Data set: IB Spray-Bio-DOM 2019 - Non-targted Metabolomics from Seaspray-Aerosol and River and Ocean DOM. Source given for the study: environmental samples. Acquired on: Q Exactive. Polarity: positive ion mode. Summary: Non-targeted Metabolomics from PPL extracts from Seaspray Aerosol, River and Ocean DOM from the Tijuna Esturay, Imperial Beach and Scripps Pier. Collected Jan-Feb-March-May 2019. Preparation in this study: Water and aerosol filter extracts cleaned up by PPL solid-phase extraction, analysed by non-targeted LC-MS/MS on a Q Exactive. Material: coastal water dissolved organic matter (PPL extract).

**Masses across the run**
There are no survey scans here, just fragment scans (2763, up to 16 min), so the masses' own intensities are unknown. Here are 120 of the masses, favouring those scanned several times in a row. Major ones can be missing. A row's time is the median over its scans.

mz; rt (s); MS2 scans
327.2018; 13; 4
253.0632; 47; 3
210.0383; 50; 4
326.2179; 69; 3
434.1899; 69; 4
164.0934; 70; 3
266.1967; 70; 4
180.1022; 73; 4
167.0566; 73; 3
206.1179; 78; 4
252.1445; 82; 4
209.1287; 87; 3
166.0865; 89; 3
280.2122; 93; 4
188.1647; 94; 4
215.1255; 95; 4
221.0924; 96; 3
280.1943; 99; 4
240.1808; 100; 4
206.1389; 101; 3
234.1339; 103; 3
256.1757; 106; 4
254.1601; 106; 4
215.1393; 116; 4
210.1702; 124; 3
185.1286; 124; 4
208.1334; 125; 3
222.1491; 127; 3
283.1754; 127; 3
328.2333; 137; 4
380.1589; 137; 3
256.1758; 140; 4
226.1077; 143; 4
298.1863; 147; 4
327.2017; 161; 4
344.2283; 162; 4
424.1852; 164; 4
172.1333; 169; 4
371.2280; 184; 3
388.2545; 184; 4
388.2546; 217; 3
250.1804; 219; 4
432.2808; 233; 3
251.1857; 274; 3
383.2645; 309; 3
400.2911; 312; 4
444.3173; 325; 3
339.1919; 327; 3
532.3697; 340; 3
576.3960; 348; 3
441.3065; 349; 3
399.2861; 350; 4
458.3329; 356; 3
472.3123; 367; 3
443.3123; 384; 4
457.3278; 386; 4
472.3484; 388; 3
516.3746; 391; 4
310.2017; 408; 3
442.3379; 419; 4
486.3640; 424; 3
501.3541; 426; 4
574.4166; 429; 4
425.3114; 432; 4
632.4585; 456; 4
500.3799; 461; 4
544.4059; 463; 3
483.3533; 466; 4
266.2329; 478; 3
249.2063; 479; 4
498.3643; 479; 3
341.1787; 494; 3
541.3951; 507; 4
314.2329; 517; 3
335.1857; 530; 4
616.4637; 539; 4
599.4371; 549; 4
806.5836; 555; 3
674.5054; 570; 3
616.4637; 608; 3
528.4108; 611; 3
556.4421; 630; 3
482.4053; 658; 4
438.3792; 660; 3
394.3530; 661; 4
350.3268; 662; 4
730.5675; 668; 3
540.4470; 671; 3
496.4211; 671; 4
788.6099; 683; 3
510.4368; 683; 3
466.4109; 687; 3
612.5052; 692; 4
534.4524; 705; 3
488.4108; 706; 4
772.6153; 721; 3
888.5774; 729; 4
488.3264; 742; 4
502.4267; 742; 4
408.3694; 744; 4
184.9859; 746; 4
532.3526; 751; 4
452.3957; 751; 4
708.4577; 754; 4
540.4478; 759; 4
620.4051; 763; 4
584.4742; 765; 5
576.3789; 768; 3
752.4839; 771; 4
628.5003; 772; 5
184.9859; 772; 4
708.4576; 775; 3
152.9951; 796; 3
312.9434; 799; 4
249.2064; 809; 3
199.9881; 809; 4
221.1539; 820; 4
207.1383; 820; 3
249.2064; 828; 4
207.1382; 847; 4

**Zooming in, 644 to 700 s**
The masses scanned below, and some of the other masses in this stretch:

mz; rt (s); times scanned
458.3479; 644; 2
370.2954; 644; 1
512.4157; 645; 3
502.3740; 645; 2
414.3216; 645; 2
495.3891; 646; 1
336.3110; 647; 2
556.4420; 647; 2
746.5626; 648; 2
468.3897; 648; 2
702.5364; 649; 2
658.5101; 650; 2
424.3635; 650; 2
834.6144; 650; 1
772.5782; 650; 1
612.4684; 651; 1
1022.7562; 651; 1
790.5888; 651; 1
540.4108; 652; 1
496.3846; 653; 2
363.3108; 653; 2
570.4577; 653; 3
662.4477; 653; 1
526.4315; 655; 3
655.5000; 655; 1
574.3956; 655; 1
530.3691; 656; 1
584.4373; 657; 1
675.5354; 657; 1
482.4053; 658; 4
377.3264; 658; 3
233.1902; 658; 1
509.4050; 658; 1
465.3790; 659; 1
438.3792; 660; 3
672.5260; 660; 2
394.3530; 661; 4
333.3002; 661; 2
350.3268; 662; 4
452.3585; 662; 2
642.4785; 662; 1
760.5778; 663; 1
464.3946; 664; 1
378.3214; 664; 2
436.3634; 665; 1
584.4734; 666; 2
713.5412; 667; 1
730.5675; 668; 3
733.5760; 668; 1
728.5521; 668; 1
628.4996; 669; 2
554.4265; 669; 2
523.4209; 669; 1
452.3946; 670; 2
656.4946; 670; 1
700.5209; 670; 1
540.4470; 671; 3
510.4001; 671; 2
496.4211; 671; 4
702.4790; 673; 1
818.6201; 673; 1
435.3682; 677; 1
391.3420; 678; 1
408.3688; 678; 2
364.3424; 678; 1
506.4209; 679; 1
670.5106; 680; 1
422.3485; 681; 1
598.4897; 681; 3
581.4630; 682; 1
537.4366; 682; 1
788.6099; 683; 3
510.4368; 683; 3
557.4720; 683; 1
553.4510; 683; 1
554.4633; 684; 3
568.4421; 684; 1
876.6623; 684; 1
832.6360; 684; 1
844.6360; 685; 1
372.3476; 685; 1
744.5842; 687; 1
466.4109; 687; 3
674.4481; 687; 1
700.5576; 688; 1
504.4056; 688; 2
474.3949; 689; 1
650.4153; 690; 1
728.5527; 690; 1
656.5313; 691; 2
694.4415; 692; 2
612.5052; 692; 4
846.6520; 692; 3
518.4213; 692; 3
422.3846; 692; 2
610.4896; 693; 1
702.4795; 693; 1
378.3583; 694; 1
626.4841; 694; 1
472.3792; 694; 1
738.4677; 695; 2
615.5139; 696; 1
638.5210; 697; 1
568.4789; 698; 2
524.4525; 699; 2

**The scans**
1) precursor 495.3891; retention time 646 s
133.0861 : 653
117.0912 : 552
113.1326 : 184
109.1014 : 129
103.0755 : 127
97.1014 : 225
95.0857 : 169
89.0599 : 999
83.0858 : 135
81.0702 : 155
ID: Ion C26H55O8+, likely [M+H]+ of C26H54O8; structure open.
Candidates for C26H54O8 [M+H]+, with the chance of each: CCCCCCCCOCCOCCOCCOCCOCCOCCOCCOCCCC 0.10; Dodecylheptaglycol, CCCCCCCCCCCCOCCOCCOCCOCCOCCOCCOCCO 0.08; something else 0.82
Peak formulas, by exact mass: 81.0702: C6H9+; 83.0858: C6H11+; 89.0599: C4H9O2+; 95.0857: C7H11+; 97.1014: C7H13+; 103.0755: C5H11O2+; 109.1014: C8H13+; 113.1326: C8H17+; 117.0912: C6H13O2+

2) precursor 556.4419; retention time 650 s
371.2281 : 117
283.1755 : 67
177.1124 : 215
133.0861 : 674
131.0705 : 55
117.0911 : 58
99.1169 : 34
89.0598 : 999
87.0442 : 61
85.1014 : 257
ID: [M+NH4]+ of C28H58O9; a weak lead is Octaethylene glycol monododecyl ether, CCCCCCCCCCCCOCCOCCOCCOCCOCCOCCOCCOCCO or something close to it.
Peak formulas, by exact mass: 85.1014: C6H13+; 87.0442: C4H7O2+; 89.0598: C4H9O2+; 117.0911: C6H13O2+; 131.0705: C6H11O3+; 177.1124: C8H17O4+; 283.1755: C12H27O7+; 371.2281: C16H35O9+

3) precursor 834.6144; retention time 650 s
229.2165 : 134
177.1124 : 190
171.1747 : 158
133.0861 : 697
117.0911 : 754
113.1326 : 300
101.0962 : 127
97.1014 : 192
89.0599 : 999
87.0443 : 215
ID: [M+NH4]+ of C41H84O15; a weak lead is CCCCCCCCCCCCCOCCOCCOCCOCCOCCOCCOCCOCCOCCOCCOCCOCCOCCOCCO or something close to it. Likely class: Organooxygen compounds.
Candidates for C41H84O15 [M+NH4]+, with the chance of each: CCCCCCCCCCCCCOCCOCCOCCOCCOCCOCCOCCOCCOCCOCCOCCOCCOCCOCCO 0.37; CC(C)CCCCCCCCCCOCCOCCOCCOCCOCCOCCOCCOCCOCCOCCOCCOCCOCCOCCO 0.05; something else 0.58
Peak formulas, by exact mass: 87.0443: C4H7O2+; 89.0599: C4H9O2+; 97.1014: C7H13+; 101.0962: C6H13O+; 113.1326: C8H17+; 117.0911: C6H13O2+; 171.1747: C11H23O+; 177.1124: C8H17O4+; 229.2165: C14H29O2+

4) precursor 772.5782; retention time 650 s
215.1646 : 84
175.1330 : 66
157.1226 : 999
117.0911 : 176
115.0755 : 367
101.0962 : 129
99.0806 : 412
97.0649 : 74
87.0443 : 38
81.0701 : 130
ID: Ion formula probably C39H82NO13+.
Candidates for C39H78O13 [M+NH4]+, with the chance of each: C=CCOCC(C)OCC(C)OCC(C)OCC(C)OCC(C)OCC(C)OCC(C)OCC(C)OCC(C)OCC(C)OCC(C)OCC(C)O (in silico) 0.09; C=CCOC(C)COC(C)COC(C)COC(C)COC(C)COC(C)COC(C)COC(C)COC(C)COC(C)COC(C)COC(C)CO (in silico) 0.04; something else 0.87
Peak formulas, by exact mass: 81.0701: C6H9+; 97.0649: C6H9O+; 99.0806: C6H11O+; 101.0962: C6H13O+; 115.0755: C6H11O2+; 117.0911: C6H13O2+; 157.1226: C9H17O2+; 175.1330: C9H19O3+; 215.1646: C12H23O3+

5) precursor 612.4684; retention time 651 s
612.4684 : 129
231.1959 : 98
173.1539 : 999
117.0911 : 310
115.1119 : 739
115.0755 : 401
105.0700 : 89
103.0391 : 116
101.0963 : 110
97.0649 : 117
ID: Ion formula probably C31H66NO10+. This spectrum alone may not be enough to confirm it.
Peak formulas, by exact mass: 97.0649: C6H9O+; 101.0963: C6H13O+; 103.0391: C4H7O3+; 105.0700: C8H9+; 115.0755: C6H11O2+; 115.1119: C7H15O+; 117.0911: C6H13O2+; 173.1539: C10H21O2+; 231.1959: C13H27O3+; 612.4684: C31H66NO10+ precursor

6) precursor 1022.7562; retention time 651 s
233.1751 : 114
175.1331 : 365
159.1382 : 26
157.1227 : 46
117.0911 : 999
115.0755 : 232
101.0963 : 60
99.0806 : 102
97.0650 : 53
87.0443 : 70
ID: Tentatively CC(O)COC(C)COC(C)COC(C)COC(C)COC(C)COC(C)COC(C)COC(C)COC(C)COC(C)COC(C)COC(C)COC(C)COC(C)COC(C)COC(C)CO (C51H104O18, [M+NH4]+).
Candidates for C51H104O18 [M+NH4]+, with the chance of each: CC(O)COC(C)COC(C)COC(C)COC(C)COC(C)COC(C)COC(C)COC(C)COC(C)COC(C)COC(C)COC(C)COC(C)COC(C)COC(C)COC(C)CO 0.61; something else 0.39
Peak formulas, by exact mass: 87.0443: C4H7O2+; 97.0650: C6H9O+; 99.0806: C6H11O+; 101.0963: C6H13O+; 115.0755: C6H11O2+; 117.0911: C6H13O2+; 157.1227: C9H17O2+; 175.1331: C9H19O3+; 233.1751: C12H25O4+

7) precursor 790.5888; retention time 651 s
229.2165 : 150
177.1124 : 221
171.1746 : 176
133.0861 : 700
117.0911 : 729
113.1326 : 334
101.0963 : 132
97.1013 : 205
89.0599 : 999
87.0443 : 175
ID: Ion C39H84NO14+, likely [M+NH4]+ of C39H80O14; structure open.
Candidates for C39H80O14 [M+NH4]+, with the chance of each: CCCCCCCCCCCCCOCCOCCOCCOCCOCCOCCOCCOCCOCCOCCOCCOCCOCCO 0.45; CC(C)CCCCCCCCCCOCCOCCOCCOCCOCCOCCOCCOCCOCCOCCOCCOCCOCCO 0.05; something else 0.50
Peak formulas, by exact mass: 87.0443: C4H7O2+; 89.0599: C4H9O2+; 97.1013: C7H13+; 101.0963: C6H13O+; 113.1326: C8H17+; 117.0911: C6H13O2+; 171.1746: C11H23O+; 177.1124: C8H17O4+; 229.2165: C14H29O2+

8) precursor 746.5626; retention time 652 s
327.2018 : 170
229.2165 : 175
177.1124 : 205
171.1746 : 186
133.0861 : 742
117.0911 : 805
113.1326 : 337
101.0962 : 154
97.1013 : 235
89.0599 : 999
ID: Ion C37H80NO13+, likely [M+NH4]+ of C37H76O13; structure open.
Candidates for C37H76O13 [M+NH4]+, with the chance of each: CCCCCCCCCCCCCOCCOCCOCCOCCOCCOCCOCCOCCOCCOCCOCCOCCO 0.37; CC(C)CCCCCCCCCCOCCOCCOCCOCCOCCOCCOCCOCCOCCOCCOCCOCCO 0.04; something else 0.59
Peak formulas, by exact mass: 89.0599: C4H9O2+; 97.1013: C7H13+; 101.0962: C6H13O+; 113.1326: C8H17+; 117.0911: C6H13O2+; 171.1746: C11H23O+; 177.1124: C8H17O4+; 229.2165: C14H29O2+; 327.2018: C14H31O8+

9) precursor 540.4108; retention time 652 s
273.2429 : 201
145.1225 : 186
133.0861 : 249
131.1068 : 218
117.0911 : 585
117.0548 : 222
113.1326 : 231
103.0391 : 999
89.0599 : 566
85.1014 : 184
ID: [M+NH4]+ of C27H54O9; a weak lead is CCCCCCCCCCCCCOCCOCCOCCOCCOCCOCCOCC(=O)O or something close to it.
Candidates for C27H54O9 [M+NH4]+, with the chance of each: CCCCCCCCCCCCCOCCOCCOCCOCCOCCOCCOCC(=O)O 0.26; something else 0.74
Peak formulas, by exact mass: 85.1014: C6H13+; 89.0599: C4H9O2+; 103.0391: C4H7O3+; 113.1326: C8H17+; 117.0548: C5H9O3+; 117.0911: C6H13O2+; 131.1068: C7H15O2+; 145.1225: C8H17O2+; 273.2429: C16H33O3+

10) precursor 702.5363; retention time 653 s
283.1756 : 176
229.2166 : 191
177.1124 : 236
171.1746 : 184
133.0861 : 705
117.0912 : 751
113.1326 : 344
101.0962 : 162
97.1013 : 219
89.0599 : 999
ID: Ion C35H76NO12+, likely [M+NH4]+ of C35H72O12; structure open.
Candidates for C35H72O12 [M+NH4]+, with the chance of each: CCCCCCCCOCC(C)OCC(C)OCC(C)OCC(C)OCC(C)OCCOCCOCCOCCOCCOCCO (in silico) 0.14; something else 0.86
Peak formulas, by exact mass: 89.0599: C4H9O2+; 97.1013: C7H13+; 101.0962: C6H13O+; 113.1326: C8H17+; 117.0912: C6H13O2+; 171.1746: C11H23O+; 177.1124: C8H17O4+; 229.2166: C14H29O2+; 283.1756: C12H27O7+

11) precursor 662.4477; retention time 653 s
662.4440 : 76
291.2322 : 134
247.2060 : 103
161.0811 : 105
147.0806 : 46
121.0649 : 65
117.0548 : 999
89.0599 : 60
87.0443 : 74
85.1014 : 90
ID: [M+NH4]+ of C34H60O11; a weak lead is CCCCCCCCCc1ccc(OCCOCCOCCOCCOCCOCCOCCOCCOCC(=O)OC)cc1 or something close to it.
Candidates for C34H60O11 [M+NH4]+, with the chance of each: CCCCCCCCCc1ccc(OCCOCCOCCOCCOCCOCCOCCOCCOCC(=O)OC)cc1 0.40; CCCCCCCCCc1ccc(OCCOCCOCCOCCOCCOCCOCCOCCOCCC(=O)O)cc1 0.05; CCC(C)(C)CC(C)(C)c1ccc(OCCOCCOCCOCCOCCOCCOCCOCCOCC(=O)OC)cc1 (in silico) 0.03; something else 0.52
Peak formulas, by exact mass: 85.1014: C6H13+; 87.0443: C4H7O2+; 89.0599: C4H9O2+; 117.0548: C5H9O3+; 121.0649: C8H9O+; 147.0806: C10H11O+; 161.0811: C7H13O4+; 247.2060: C17H27O+; 291.2322: C19H31O2+; 662.4440: C34H64NO11+ precursor

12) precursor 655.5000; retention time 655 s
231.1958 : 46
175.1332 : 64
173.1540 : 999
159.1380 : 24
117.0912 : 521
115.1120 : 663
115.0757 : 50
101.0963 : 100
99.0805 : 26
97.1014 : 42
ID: Composition C34H71O11+; not identified further.
Peak formulas, by exact mass: 97.1014: C7H13+; 101.0963: C6H13O+; 115.0757: C6H11O2+; 115.1120: C7H15O+; 117.0912: C6H13O2+; 173.1540: C10H21O2+; 175.1332: C9H19O3+; 231.1958: C13H27O3+

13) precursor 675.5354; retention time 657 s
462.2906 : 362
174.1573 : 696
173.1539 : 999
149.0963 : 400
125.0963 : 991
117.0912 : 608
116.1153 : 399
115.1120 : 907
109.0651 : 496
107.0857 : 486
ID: Fragments with one fitting formula: 173.1539 C10H21O2+, 149.0963 C10H13O+, 125.0963 C8H13O+, 117.0912 C6H13O2+, 115.1120 C7H15O+, 109.0651 C7H9O+, 107.0857 C8H11+. Ranked ion formulas (unconfirmed): C45H71O4+ 0.19. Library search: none.

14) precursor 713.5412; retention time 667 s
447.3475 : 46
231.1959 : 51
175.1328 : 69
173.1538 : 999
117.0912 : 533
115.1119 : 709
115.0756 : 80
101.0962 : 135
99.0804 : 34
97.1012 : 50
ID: Ion formula probably C37H77O12+. This ion alone may not settle the call.
Peak formulas, by exact mass: 97.1012: C7H13+; 101.0962: C6H13O+; 115.0756: C6H11O2+; 115.1119: C7H15O+; 117.0912: C6H13O2+; 173.1538: C10H21O2+; 175.1328: C9H19O3+; 231.1959: C13H27O3+

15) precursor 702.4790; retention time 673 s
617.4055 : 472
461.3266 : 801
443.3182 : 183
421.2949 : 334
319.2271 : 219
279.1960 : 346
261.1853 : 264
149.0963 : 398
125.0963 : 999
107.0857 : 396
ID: Ion C37H68NO11+, likely [M+NH4]+ of C37H64O11; structure open. Likely class: Fatty Acyls.
Candidates for C37H64O11 [M+NH4]+, with the chance of each: CCC1(C2OC(C3OC(O)(CO)C(C)CC3C)CC2C)CCC(C2(C)CCC3(CC(O)C(C)C(C(C)C(OC)C(C)C(=O)OC)O3)O2)O1 0.12; CCC1(C2OC(C3OC(CO)(OC)C(C)CC3C)CC2C)CCC(C2(C)CCC3(CC(O)C(C)C(C(C)C(OC)C(C)C(=O)O)O3)O2)O1 0.04; CCC1(C2CCC(CC)(C3OC(C4OC(O)(CO)C(C)CC4C)CC3C)O2)CCC2(CC(O)C(C)C(C(C)C(OC)C(C)C(=O)O)O2)O1 0.03; something else 0.81
Peak formulas, by exact mass: 107.0857: C8H11+; 125.0963: C8H13O+; 149.0963: C10H13O+; 261.1853: C17H25O2+; 279.1960: C17H27O3+; 319.2271: C20H31O3+; 421.2949: C25H41O5+; 617.4055: C36H57O8+

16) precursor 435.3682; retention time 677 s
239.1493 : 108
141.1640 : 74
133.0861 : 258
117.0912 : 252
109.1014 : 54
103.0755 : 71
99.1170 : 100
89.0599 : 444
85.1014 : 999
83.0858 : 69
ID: Ion C24H51O6+, likely [M+H]+ of C24H50O6; structure open. Likely class: Organooxygen compounds.
Candidates for C24H50O6 [M+H]+, with the chance of each: CCCCCCCCCCCCOCC(C)OCC(C)OCCOCCOCCO 0.16; CCCCCCCCCCCCCCOCCOCCOCCOCCOCCO 0.13; CCCCCCCCCCOCC(C)OCC(C)OCC(C)OCC(C)OCCO (in silico) 0.05; something else 0.66
Peak formulas, by exact mass: 83.0858: C6H11+; 85.1014: C6H13+; 99.1170: C7H15+; 103.0755: C5H11O2+; 109.1014: C8H13+; 117.0912: C6H13O2+; 141.1640: C10H21+; 239.1493: C10H23O6+

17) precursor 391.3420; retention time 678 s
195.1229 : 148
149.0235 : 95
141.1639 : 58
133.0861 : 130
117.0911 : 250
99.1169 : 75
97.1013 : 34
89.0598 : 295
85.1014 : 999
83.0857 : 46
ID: Level 3: related to the [M+H]+ ion of 3,6,9,12-Tetraoxatetracosan-1-ol, CCCCCCCCCCCCOCCOCCOCCOCCO, with +C2H4 (+28.0313 Da). So [M+H]+ of C22H46O5. The formula is firmer than the structure.
Peak formulas, by exact mass: 83.0857: C6H11+; 85.1014: C6H13+; 97.1013: C7H13+; 99.1169: C7H15+; 117.0911: C6H13O2+; 141.1639: C10H21+; 195.1229: C8H19O5+

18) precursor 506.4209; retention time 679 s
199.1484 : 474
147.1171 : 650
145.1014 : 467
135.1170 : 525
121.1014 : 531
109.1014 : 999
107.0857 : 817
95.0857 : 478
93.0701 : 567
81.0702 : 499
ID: Composition C31H56NO4+; not identified further.
Peak formulas, by exact mass: 81.0702: C6H9+; 93.0701: C7H9+; 95.0857: C7H11+; 107.0857: C8H11+; 109.1014: C8H13+; 121.1014: C9H13+; 135.1170: C10H15+; 145.1014: C11H13+; 147.1171: C11H15+; 199.1484: C15H19+

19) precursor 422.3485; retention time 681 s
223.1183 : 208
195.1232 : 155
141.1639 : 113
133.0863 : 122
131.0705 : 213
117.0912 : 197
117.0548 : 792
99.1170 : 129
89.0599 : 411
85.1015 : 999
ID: Ion C22H48NO6+, likely [M+NH4]+ of C22H44O6; structure open.
Candidates for C22H44O6 [M+NH4]+, with the chance of each: methyl 2-[2-[2-(2-tridecoxyethoxy)ethoxy]ethoxy]acetate, CCCCCCCCCCCCCOCCOCCOCCOCC(=O)OC 0.28; something else 0.72
Peak formulas, by exact mass: 85.1015: C6H13+; 99.1170: C7H15+; 117.0548: C5H9O3+; 117.0912: C6H13O2+; 131.0705: C6H11O3+; 141.1639: C10H21+; 195.1232: C8H19O5+; 223.1183: C9H19O6+

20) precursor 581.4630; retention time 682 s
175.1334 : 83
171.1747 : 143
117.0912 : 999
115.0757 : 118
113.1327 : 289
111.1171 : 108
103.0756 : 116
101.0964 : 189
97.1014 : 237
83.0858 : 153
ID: Ion formula probably C31H65O9+. This ion alone may not settle the call.
Peak formulas, by exact mass: 83.0858: C6H11+; 97.1014: C7H13+; 101.0964: C6H13O+; 103.0756: C5H11O2+; 111.1171: C8H15+; 113.1327: C8H17+; 115.0757: C6H11O2+; 117.0912: C6H13O2+; 171.1747: C11H23O+; 175.1334: C9H19O3+

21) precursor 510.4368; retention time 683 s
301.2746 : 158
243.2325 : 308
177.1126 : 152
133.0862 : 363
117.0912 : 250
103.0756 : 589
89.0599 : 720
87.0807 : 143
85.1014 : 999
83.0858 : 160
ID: Ion C27H60NO7+, likely [M+NH4]+ of C27H56O7; structure open.
Candidates for C27H56O7 [M+NH4]+, with the chance of each: CCCCCCCCCCCCOCC(C)OCC(C)OCC(C)OCCOCCOCCO 0.18; CCCCCCCCCCCCCCCOCCOCCOCCOCCOCCOCCO 0.05; something else 0.77
Peak formulas, by exact mass: 83.0858: C6H11+; 85.1014: C6H13+; 87.0807: C5H11O+; 103.0756: C5H11O2+; 117.0912: C6H13O2+; 243.2325: C15H31O2+

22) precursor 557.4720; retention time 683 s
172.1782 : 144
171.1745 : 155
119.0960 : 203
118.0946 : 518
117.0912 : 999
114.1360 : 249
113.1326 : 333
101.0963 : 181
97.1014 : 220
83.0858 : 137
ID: Fragments with one fitting formula: 171.1745 C11H23O+, 117.0912 C6H13O2+, 113.1326 C8H17+, 101.0963 C6H13O+, 97.1014 C7H13+, 83.0858 C6H11+. No confident formula. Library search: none.

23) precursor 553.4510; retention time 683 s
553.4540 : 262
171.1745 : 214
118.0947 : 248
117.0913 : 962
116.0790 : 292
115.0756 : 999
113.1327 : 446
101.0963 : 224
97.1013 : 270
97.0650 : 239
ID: Ion C29H62NO8+, likely [M+NH4]+ of C29H58O8; structure open. The selected precursor is its M+1 isotope peak.

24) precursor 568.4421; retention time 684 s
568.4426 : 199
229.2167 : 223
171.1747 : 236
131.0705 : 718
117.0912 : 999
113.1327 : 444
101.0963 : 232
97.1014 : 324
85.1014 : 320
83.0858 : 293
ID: [M+NH4]+ of C29H58O9; a weak lead is CCCCCCCCCCCCCCCOCCOCCOCCOCCOCCOCCOCC(=O)O or something close to it. This scan alone may not settle the call.
Peak formulas, by exact mass: 83.0858: C6H11+; 85.1014: C6H13+; 97.1014: C7H13+; 101.0963: C6H13O+; 113.1327: C8H17+; 117.0912: C6H13O2+; 131.0705: C6H11O3+; 171.1747: C11H23O+; 229.2167: C14H29O2+; 568.4426: C29H62NO9+ precursor

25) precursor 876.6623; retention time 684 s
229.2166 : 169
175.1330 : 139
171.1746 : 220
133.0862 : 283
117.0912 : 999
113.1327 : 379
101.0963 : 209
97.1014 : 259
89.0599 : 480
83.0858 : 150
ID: Ion formula probably C44H94NO15+. This spectrum alone may not be enough to confirm it.
Candidates for C44H90O15 [M+NH4]+, with the chance of each: CCCCCCCCCCCCCCCCOCCOCCOCCOCCOCCOCCOCCOCCOCCOCCOCCOCCOCCOCCO 0.15; something else 0.85
Peak formulas, by exact mass: 83.0858: C6H11+; 89.0599: C4H9O2+; 97.1014: C7H13+; 101.0963: C6H13O+; 113.1327: C8H17+; 117.0912: C6H13O2+; 171.1746: C11H23O+; 175.1330: C9H19O3+; 229.2166: C14H29O2+

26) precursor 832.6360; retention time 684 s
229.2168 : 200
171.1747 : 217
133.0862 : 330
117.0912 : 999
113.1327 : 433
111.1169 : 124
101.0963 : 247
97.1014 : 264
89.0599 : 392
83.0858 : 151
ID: Ion C42H90NO14+, likely [M+NH4]+ of C42H86O14; structure open. Likely class: Organooxygen compounds.
Peak formulas, by exact mass: 83.0858: C6H11+; 89.0599: C4H9O2+; 97.1014: C7H13+; 101.0963: C6H13O+; 111.1169: C8H15+; 113.1327: C8H17+; 117.0912: C6H13O2+; 171.1747: C11H23O+; 229.2168: C14H29O2+

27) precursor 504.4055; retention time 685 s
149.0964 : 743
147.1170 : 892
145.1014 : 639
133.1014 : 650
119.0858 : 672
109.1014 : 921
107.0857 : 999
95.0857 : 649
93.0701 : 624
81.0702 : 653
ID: Composition C31H54NO4+; not identified further.
Peak formulas, by exact mass: 81.0702: C6H9+; 93.0701: C7H9+; 95.0857: C7H11+; 107.0857: C8H11+; 109.1014: C8H13+; 119.0858: C9H11+; 145.1014: C11H13+; 147.1170: C11H15+; 149.0964: C10H13O+

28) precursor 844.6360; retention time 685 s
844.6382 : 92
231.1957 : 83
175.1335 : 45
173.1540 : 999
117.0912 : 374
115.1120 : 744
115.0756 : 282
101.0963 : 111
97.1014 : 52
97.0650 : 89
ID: Fragments with one fitting formula: 173.1540 C10H21O2+, 117.0912 C6H13O2+, 115.1120 C7H15O+, 115.0756 C6H11O2+, 101.0963 C6H13O+, 97.1014 C7H13+, 97.0650 C6H9O+. No confident formula. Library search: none.

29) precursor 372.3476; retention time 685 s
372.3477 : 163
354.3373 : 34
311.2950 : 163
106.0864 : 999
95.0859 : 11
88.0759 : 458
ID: [M+H]+ of C22H45NO3; probably N,N-bis(2-hydroxyethyl)octadecanamide, CCCCCCCCCCCCCCCCCC(=O)N(CCO)CCO or a near isomer.
Peak formulas, by exact mass: 88.0759: C4H10NO+; 106.0864: C4H12NO2+; 311.2950: C20H39O2+; 372.3477: C22H46NO3+ precursor

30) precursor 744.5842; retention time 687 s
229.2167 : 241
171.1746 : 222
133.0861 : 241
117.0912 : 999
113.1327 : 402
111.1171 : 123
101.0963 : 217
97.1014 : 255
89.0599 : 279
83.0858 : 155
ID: Ion C38H82NO12+, likely [M+NH4]+ of C38H78O12; structure open. Likely class: Organooxygen compounds.
Peak formulas, by exact mass: 83.0858: C6H11+; 89.0599: C4H9O2+; 97.1014: C7H13+; 101.0963: C6H13O+; 111.1171: C8H15+; 113.1327: C8H17+; 117.0912: C6H13O2+; 171.1746: C11H23O+; 229.2167: C14H29O2+

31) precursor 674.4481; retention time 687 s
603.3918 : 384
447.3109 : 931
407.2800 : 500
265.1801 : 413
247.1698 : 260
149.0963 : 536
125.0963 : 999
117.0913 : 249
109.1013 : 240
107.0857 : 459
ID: [M+NH4]+ of C35H60O11; a weak lead is Monensin B, COC(C(C)C(=O)O)C(C)C1OC2(CCC(C)(C3CCC(C)(C4OC(C5OC(O)(CO)C(C)CC5C)CC4C)O3)O2)CC(O)C1C or something close to it.
Candidates for C35H60O11 [M+NH4]+, with the chance of each: Monensin B, COC(C(C)C(=O)O)C(C)C1OC2(CCC(C)(C3CCC(C)(C4OC(C5OC(O)(CO)C(C)CC5C)CC4C)O3)O2)CC(O)C1C 0.42; CCC1(C2OC(C3OC(O)(CO)C(C)CC3C)CC2C)CCC(C2(C)CCC3(CC(O)C(C)C(C(C)C(O)C(C)C(=O)O)O3)O2)O1 0.05; something else 0.53
Peak formulas, by exact mass: 107.0857: C8H11+; 109.1013: C8H13+; 117.0913: C6H13O2+; 125.0963: C8H13O+; 149.0963: C10H13O+; 247.1698: C16H23O2+; 265.1801: C16H25O3+; 407.2800: C24H39O5+

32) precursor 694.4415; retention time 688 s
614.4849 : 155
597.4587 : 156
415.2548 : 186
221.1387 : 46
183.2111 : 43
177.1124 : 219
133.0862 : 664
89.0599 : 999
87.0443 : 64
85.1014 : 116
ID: [M+NH4]+ of C31H64O13S; a weak lead is CCCCCCCCCCCCCOCCOCCOCCOCCOCCOCCOCCOCCOCCOS(=O)(=O)O or something close to it.
Candidates for C31H64O13S [M+NH4]+, with the chance of each: CCCCCCCCCCCCCOCCOCCOCCOCCOCCOCCOCCOCCOCCOS(=O)(=O)O 0.35; something else 0.65
Peak formulas, by exact mass: 85.1014: C6H13+; 87.0443: C4H7O2+; 89.0599: C4H9O2+; 177.1124: C8H17O4+; 183.2111: C13H27+; 221.1387: C10H21O5+; 415.2548: C18H39O10+; 597.4587: C31H65O10+

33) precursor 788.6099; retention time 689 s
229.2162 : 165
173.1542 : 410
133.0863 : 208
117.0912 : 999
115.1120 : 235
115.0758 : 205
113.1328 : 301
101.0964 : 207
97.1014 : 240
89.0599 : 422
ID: Ion C40H86NO13+, likely [M+NH4]+ of C40H82O13; structure open. This scan alone may not settle the call.
Peak formulas, by exact mass: 89.0599: C4H9O2+; 97.1014: C7H13+; 101.0964: C6H13O+; 113.1328: C8H17+; 115.0758: C6H11O2+; 115.1120: C7H15O+; 117.0912: C6H13O2+; 173.1542: C10H21O2+; 229.2162: C14H29O2+

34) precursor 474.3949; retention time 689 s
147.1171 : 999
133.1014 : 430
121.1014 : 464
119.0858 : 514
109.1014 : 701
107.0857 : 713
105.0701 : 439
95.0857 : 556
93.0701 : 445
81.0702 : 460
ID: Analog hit: 24-oxocholesterol (LMST01010133) | CC(C)C(=O)CCC(C)C1CCC2C3CC=C4CC(O)CCC4(C)C3CCC12C | [M+NH4]+ | delta +56.0262 | +C3H4O. So [M+NH4]+ of C30H48O3. The link is tentative.
Peak formulas, by exact mass: 81.0702: C6H9+; 93.0701: C7H9+; 95.0857: C7H11+; 105.0701: C8H9+; 107.0857: C8H11+; 109.1014: C8H13+; 119.0858: C9H11+; 121.1014: C9H13+; 147.1171: C11H15+

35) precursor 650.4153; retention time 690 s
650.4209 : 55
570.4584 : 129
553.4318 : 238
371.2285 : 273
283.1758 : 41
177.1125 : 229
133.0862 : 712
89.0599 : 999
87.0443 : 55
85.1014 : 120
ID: [M+NH4]+ of C29H60O12S; a weak lead is CCCCCCCCCCCCCOCCOCCOCCOCCOCCOCCOCCOCCOS(=O)(=O)O or something close to it.
Candidates for C29H60O12S [M+NH4]+, with the chance of each: CCCCCCCCCCCCCOCCOCCOCCOCCOCCOCCOCCOCCOS(=O)(=O)O 0.40; something else 0.60
Peak formulas, by exact mass: 85.1014: C6H13+; 87.0443: C4H7O2+; 89.0599: C4H9O2+; 177.1125: C8H17O4+; 283.1758: C12H27O7+; 371.2285: C16H35O9+; 553.4318: C29H61O9+; 650.4209: C29H64NO12S+ precursor

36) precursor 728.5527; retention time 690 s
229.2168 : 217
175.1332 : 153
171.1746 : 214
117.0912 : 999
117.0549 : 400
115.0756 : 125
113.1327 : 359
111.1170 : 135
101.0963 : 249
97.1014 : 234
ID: Ion C37H78NO12+, likely [M+NH4]+ of C37H74O12; structure open.
Peak formulas, by exact mass: 97.1014: C7H13+; 101.0963: C6H13O+; 111.1170: C8H15+; 113.1327: C8H17+; 115.0756: C6H11O2+; 117.0549: C5H9O3+; 117.0912: C6H13O2+; 171.1746: C11H23O+; 175.1332: C9H19O3+; 229.2168: C14H29O2+

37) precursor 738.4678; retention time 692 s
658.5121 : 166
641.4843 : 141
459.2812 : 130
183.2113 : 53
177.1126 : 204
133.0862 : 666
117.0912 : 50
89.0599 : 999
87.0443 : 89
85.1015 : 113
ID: [M+NH4]+ of C33H68O14S; a weak lead is CCCCCCCCCCCCCOCCOCCOCCOCCOCCOCCOCCOCCOCCOCCOS(=O)(=O)O or something close to it.
Candidates for C33H68O14S [M+NH4]+, with the chance of each: CCCCCCCCCCCCCOCCOCCOCCOCCOCCOCCOCCOCCOCCOCCOS(=O)(=O)O 0.34; something else 0.66
Peak formulas, by exact mass: 85.1015: C6H13+; 87.0443: C4H7O2+; 89.0599: C4H9O2+; 117.0912: C6H13O2+; 177.1126: C8H17O4+; 183.2113: C13H27+; 459.2812: C20H43O11+; 641.4843: C33H69O11+

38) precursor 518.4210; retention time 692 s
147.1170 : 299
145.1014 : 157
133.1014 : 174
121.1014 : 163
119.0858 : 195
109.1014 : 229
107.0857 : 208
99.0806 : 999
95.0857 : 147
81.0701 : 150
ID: Composition C32H56NO4+; not identified further.
Peak formulas, by exact mass: 81.0701: C6H9+; 95.0857: C7H11+; 99.0806: C6H11O+; 107.0857: C8H11+; 109.1014: C8H13+; 119.0858: C9H11+; 121.1014: C9H13+; 145.1014: C11H13+; 147.1170: C11H15+

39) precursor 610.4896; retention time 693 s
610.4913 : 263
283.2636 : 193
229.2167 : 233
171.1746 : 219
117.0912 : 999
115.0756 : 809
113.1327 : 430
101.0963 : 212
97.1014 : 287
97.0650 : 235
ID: Ranked ion formulas (unconfirmed): C32H68NO9+ 0.66. The first would be C32H64O9 as [M+NH4]+. If C32H68NO9+: assigned product ions: 283.2636 C18H35O2+, 229.2167 C14H29O2+, 171.1746 C11H23O+, 117.0912 C6H13O2+, 115.0756 C6H11O2+, 113.1327 C8H17+, 101.0963 C6H13O+, 97.1014 C7H13+, 97.0650 C6H9O+. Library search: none.

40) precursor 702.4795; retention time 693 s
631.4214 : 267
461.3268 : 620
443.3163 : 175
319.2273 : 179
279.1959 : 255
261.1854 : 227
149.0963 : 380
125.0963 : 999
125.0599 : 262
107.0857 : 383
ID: Ion C37H68NO11+, likely [M+NH4]+ of C37H64O11; structure open.
Candidates for C37H64O11 [M+NH4]+, with the chance of each: CCC1(C2OC(C3OC(O)(CO)C(C)CC3C)CC2C)CCC(C2(C)CCC3(CC(O)C(C)C(C(C)C(OC)C(C)C(=O)OC)O3)O2)O1 0.12; CCC1(C2OC(C3OC(CO)(OC)C(C)CC3C)CC2C)CCC(C2(C)CCC3(CC(O)C(C)C(C(C)C(OC)C(C)C(=O)O)O3)O2)O1 0.04; CCC1(C2CCC(CC)(C3OC(C4OC(O)(CO)C(C)CC4C)CC3C)O2)CCC2(CC(O)C(C)C(C(C)C(OC)C(C)C(=O)O)O2)O1 0.03; something else 0.81
Peak formulas, by exact mass: 107.0857: C8H11+; 125.0599: C7H9O2+; 125.0963: C8H13O+; 149.0963: C10H13O+; 261.1854: C17H25O2+; 279.1959: C17H27O3+; 319.2273: C20H31O3+; 631.4214: C37H59O8+

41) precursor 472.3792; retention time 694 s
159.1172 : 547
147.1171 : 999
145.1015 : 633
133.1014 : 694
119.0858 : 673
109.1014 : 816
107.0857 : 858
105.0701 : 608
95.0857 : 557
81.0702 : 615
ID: Composition C30H50NO3+; not identified further.
Peak formulas, by exact mass: 81.0702: C6H9+; 95.0857: C7H11+; 105.0701: C8H9+; 107.0857: C8H11+; 109.1014: C8H13+; 119.0858: C9H11+; 145.1015: C11H13+; 147.1171: C11H15+; 159.1172: C12H15+

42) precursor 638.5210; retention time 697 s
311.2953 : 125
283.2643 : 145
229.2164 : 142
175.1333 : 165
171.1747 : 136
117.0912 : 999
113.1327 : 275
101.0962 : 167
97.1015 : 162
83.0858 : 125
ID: Ion C34H72NO9+, likely [M+NH4]+ of C34H68O9; structure open.
Peak formulas, by exact mass: 83.0858: C6H11+; 97.1015: C7H13+; 101.0962: C6H13O+; 113.1327: C8H17+; 117.0912: C6H13O2+; 171.1747: C11H23O+; 175.1333: C9H19O3+; 229.2164: C14H29O2+; 283.2643: C18H35O2+; 311.2953: C20H39O2+

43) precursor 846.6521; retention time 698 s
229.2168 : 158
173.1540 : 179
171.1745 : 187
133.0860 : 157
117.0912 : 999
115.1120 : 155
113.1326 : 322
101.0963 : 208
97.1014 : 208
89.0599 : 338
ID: Ion C43H92NO14+, likely [M+NH4]+ of C43H88O14; structure open. Likely class: Organooxygen compounds.
Peak formulas, by exact mass: 89.0599: C4H9O2+; 97.1014: C7H13+; 101.0963: C6H13O+; 113.1326: C8H17+; 115.1120: C7H15O+; 117.0912: C6H13O2+; 171.1745: C11H23O+; 173.1540: C10H21O2+; 229.2168: C14H29O2+

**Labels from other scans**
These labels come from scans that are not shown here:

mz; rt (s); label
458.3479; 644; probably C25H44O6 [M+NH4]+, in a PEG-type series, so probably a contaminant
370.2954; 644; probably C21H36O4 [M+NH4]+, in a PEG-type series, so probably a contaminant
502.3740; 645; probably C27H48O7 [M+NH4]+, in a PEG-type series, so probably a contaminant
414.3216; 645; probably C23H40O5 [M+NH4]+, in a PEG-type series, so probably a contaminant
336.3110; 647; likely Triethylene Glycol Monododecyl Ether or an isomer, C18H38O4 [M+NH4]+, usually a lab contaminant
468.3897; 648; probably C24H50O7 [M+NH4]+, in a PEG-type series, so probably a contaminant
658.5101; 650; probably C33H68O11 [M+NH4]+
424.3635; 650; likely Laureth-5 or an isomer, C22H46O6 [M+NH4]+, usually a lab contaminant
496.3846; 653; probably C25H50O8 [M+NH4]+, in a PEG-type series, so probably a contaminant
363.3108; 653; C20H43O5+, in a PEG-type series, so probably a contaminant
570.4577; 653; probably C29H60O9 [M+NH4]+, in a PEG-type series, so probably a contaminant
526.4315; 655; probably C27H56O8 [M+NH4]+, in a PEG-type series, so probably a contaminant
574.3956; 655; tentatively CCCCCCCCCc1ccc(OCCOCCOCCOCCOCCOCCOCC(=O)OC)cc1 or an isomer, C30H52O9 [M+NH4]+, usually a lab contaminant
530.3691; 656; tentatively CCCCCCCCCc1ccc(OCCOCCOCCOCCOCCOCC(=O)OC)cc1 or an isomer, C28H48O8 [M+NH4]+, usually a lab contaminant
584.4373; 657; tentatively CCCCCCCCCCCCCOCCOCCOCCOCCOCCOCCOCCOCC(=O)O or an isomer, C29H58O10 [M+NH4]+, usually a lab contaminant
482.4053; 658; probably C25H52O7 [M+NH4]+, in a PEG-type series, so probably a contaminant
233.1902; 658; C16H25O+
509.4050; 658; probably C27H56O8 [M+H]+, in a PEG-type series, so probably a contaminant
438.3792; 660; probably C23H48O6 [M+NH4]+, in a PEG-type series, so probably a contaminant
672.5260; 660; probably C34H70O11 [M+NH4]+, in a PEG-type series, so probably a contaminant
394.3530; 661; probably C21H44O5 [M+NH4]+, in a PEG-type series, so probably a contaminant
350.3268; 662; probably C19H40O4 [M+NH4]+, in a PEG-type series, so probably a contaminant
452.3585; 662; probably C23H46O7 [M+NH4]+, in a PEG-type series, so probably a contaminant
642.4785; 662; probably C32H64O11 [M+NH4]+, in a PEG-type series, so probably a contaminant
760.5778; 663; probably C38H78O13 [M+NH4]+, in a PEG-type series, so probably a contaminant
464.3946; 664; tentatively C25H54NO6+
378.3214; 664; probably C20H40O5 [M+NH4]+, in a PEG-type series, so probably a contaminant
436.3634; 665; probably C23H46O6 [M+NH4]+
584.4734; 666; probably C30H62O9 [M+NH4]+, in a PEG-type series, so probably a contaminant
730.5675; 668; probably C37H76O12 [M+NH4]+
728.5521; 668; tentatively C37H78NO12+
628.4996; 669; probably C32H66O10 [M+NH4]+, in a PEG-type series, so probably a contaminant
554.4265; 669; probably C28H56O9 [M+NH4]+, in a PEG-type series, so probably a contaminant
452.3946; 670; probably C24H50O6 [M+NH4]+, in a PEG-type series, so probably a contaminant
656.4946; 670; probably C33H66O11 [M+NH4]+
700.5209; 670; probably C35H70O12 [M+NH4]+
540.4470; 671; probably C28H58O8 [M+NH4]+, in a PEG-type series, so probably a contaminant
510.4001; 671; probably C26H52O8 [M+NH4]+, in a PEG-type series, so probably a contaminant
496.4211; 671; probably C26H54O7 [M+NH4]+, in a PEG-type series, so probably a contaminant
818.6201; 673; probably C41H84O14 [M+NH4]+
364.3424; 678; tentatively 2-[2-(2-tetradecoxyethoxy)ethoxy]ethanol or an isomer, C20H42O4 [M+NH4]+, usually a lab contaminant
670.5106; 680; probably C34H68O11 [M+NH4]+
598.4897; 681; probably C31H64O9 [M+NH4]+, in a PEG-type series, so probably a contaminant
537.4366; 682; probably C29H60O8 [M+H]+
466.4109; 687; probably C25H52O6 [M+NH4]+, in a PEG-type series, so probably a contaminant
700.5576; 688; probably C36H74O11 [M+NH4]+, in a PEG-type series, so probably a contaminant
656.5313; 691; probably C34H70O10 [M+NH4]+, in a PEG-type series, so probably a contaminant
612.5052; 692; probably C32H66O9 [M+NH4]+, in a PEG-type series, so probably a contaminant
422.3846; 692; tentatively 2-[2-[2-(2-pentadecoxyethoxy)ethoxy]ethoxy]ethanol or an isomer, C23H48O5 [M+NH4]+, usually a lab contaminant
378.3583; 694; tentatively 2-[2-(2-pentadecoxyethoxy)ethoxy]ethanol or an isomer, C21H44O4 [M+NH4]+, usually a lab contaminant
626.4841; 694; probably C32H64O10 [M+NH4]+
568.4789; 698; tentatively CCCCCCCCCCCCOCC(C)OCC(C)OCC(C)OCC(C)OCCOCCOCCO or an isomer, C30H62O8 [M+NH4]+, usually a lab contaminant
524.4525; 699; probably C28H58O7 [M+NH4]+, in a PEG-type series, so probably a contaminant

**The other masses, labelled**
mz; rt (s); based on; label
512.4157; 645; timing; probably [M+NH4]+ of the molecule that gives 495.3891 (C26H54O8), in a PEG-type series, so probably a contaminant
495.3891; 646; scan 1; probably C26H54O8 [M+H]+, in a PEG-type series, so probably a contaminant
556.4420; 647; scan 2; tentatively Octaethylene glycol monododecyl ether or an isomer, C28H58O9 [M+NH4]+, usually a lab contaminant
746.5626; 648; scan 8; probably C37H76O13 [M+NH4]+
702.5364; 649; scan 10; probably C35H72O12 [M+NH4]+
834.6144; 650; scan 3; tentatively CCCCCCCCCCCCCOCCOCCOCCOCCOCCOCCOCCOCCOCCOCCOCCOCCOCCOCCO or an isomer, C41H84O15 [M+NH4]+, usually a lab contaminant
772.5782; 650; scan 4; tentatively C39H82NO13+
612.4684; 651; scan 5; tentatively C31H66NO10+
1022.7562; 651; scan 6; tentatively CC(O)COC(C)COC(C)COC(C)COC(C)COC(C)COC(C)COC(C)COC(C)COC(C)COC(C)COC(C)COC(C)COC(C)COC(C)COC(C)COC(C)CO, C51H104O18 [M+NH4]+, usually a lab contaminant
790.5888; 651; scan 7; probably C39H80O14 [M+NH4]+
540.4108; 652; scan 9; tentatively CCCCCCCCCCCCCOCCOCCOCCOCCOCCOCCOCC(=O)O or an isomer, C27H54O9 [M+NH4]+, usually a lab contaminant
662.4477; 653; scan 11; tentatively CCCCCCCCCc1ccc(OCCOCCOCCOCCOCCOCCOCCOCCOCC(=O)OC)cc1 or an isomer, C34H60O11 [M+NH4]+, usually a lab contaminant
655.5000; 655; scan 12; C34H71O11+
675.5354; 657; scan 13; unknown
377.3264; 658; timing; probably [M+H]+ of the molecule that gives 394.3530 (C21H44O5), in a PEG-type series, so probably a contaminant
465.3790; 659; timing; probably [M+H]+ of the molecule that gives 482.4053 (C25H52O7), in a PEG-type series, so probably a contaminant
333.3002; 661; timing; probably [M+H]+ of the molecule that gives 350.3268 (C19H40O4), in a PEG-type series, so probably a contaminant
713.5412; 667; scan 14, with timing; probably [M+H]+ of the molecule that gives 730.5675 (C37H76O12)
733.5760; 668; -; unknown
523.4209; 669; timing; probably [M+H]+ of the molecule that gives 540.4470 (C28H58O8), in a PEG-type series, so probably a contaminant
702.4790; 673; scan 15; probably C37H64O11 [M+NH4]+
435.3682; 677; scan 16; probably C24H50O6 [M+H]+, in a PEG-type series, so probably a contaminant
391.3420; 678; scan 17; probably C22H46O5 [M+H]+, in a PEG-type series, so probably a contaminant
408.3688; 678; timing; probably [M+NH4]+ of the molecule that gives 391.3420 (C22H46O5), in a PEG-type series, so probably a contaminant
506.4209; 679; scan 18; C31H56NO4+
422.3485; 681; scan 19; probably C22H44O6 [M+NH4]+, in a PEG-type series, so probably a contaminant
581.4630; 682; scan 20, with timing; probably [M+H]+ of the molecule that gives 598.4897 (C31H64O9), in a PEG-type series, so probably a contaminant
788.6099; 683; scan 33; probably C40H82O13 [M+NH4]+, in a PEG-type series, so probably a contaminant
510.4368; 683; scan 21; probably C27H56O7 [M+NH4]+, in a PEG-type series, so probably a contaminant
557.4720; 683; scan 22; unknown
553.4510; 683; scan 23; perhaps an isotope peak of C29H62NO8+
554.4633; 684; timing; probably [M+NH4]+ of the molecule that gives 537.4366 (C29H60O8)
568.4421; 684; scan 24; tentatively CCCCCCCCCCCCCCCOCCOCCOCCOCCOCCOCCOCC(=O)O or an isomer, C29H58O9 [M+NH4]+, usually a lab contaminant
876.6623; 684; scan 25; tentatively C44H94NO15+, in a PEG-type series, so probably a contaminant
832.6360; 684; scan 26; probably C42H86O14 [M+NH4]+, in a PEG-type series, so probably a contaminant
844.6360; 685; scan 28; unknown
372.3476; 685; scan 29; likely N,N-bis(2-hydroxyethyl)octadecanamide or an isomer, C22H45NO3 [M+H]+, usually a lab contaminant
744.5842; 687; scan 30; probably C38H78O12 [M+NH4]+, in a PEG-type series, so probably a contaminant
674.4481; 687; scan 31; tentatively Monensin B or an isomer, C35H60O11 [M+NH4]+
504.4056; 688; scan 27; C31H54NO4+
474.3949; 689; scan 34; probably C30H48O3 [M+NH4]+
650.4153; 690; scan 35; tentatively CCCCCCCCCCCCCOCCOCCOCCOCCOCCOCCOCCOCCOS(=O)(=O)O or an isomer, C29H60O12S [M+NH4]+, usually a lab contaminant
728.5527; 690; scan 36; probably C37H74O12 [M+NH4]+
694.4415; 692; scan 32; tentatively CCCCCCCCCCCCCOCCOCCOCCOCCOCCOCCOCCOCCOCCOS(=O)(=O)O or an isomer, C31H64O13S [M+NH4]+, usually a lab contaminant
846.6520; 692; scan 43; probably C43H88O14 [M+NH4]+
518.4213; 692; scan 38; C32H56NO4+
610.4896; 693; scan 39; unknown
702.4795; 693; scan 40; probably C37H64O11 [M+NH4]+
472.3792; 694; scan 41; C30H50NO3+
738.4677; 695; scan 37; tentatively CCCCCCCCCCCCCOCCOCCOCCOCCOCCOCCOCCOCCOCCOCCOS(=O)(=O)O or an isomer, C33H68O14S [M+NH4]+, usually a lab contaminant
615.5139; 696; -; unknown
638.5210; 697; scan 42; probably C34H68O9 [M+NH4]+

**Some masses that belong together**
- At 646 s, 2 masses probably come from one molecule, C26H54O8, in a PEG-type series, so probably a contaminant: 495.3891 [M+H]+ and 512.4157 [M+NH4]+.
- At 658 s, 2 masses probably come from one molecule, C25H52O7, in a PEG-type series, so probably a contaminant: 482.4053 [M+NH4]+ and 465.3790 [M+H]+.
- At 661 s, 2 masses probably come from one molecule, C21H44O5, in a PEG-type series, so probably a contaminant: 394.3530 [M+NH4]+ and 377.3264 [M+H]+.
- At 662 s, 2 masses probably come from one molecule, C19H40O4, in a PEG-type series, so probably a contaminant: 350.3268 [M+NH4]+ and 333.3002 [M+H]+.
- At 668 s, 2 masses probably come from one molecule, C37H76O12: 730.5675 [M+NH4]+ and 713.5412 [M+H]+.
- At 671 s, 2 masses probably come from one molecule, C28H58O8, in a PEG-type series, so probably a contaminant: 540.4470 [M+NH4]+ and 523.4209 [M+H]+.
- At 678 s, 2 masses probably come from one molecule, C22H46O5, in a PEG-type series, so probably a contaminant: 391.3420 [M+H]+ and 408.3688 [M+NH4]+.
- At 681 s, 2 masses probably come from one molecule, C31H64O9, in a PEG-type series, so probably a contaminant: 598.4897 [M+NH4]+ and 581.4630 [M+H]+.
- At 682 s, 2 masses probably come from one molecule, C29H60O8: 537.4366 [M+H]+ and 554.4633 [M+NH4]+.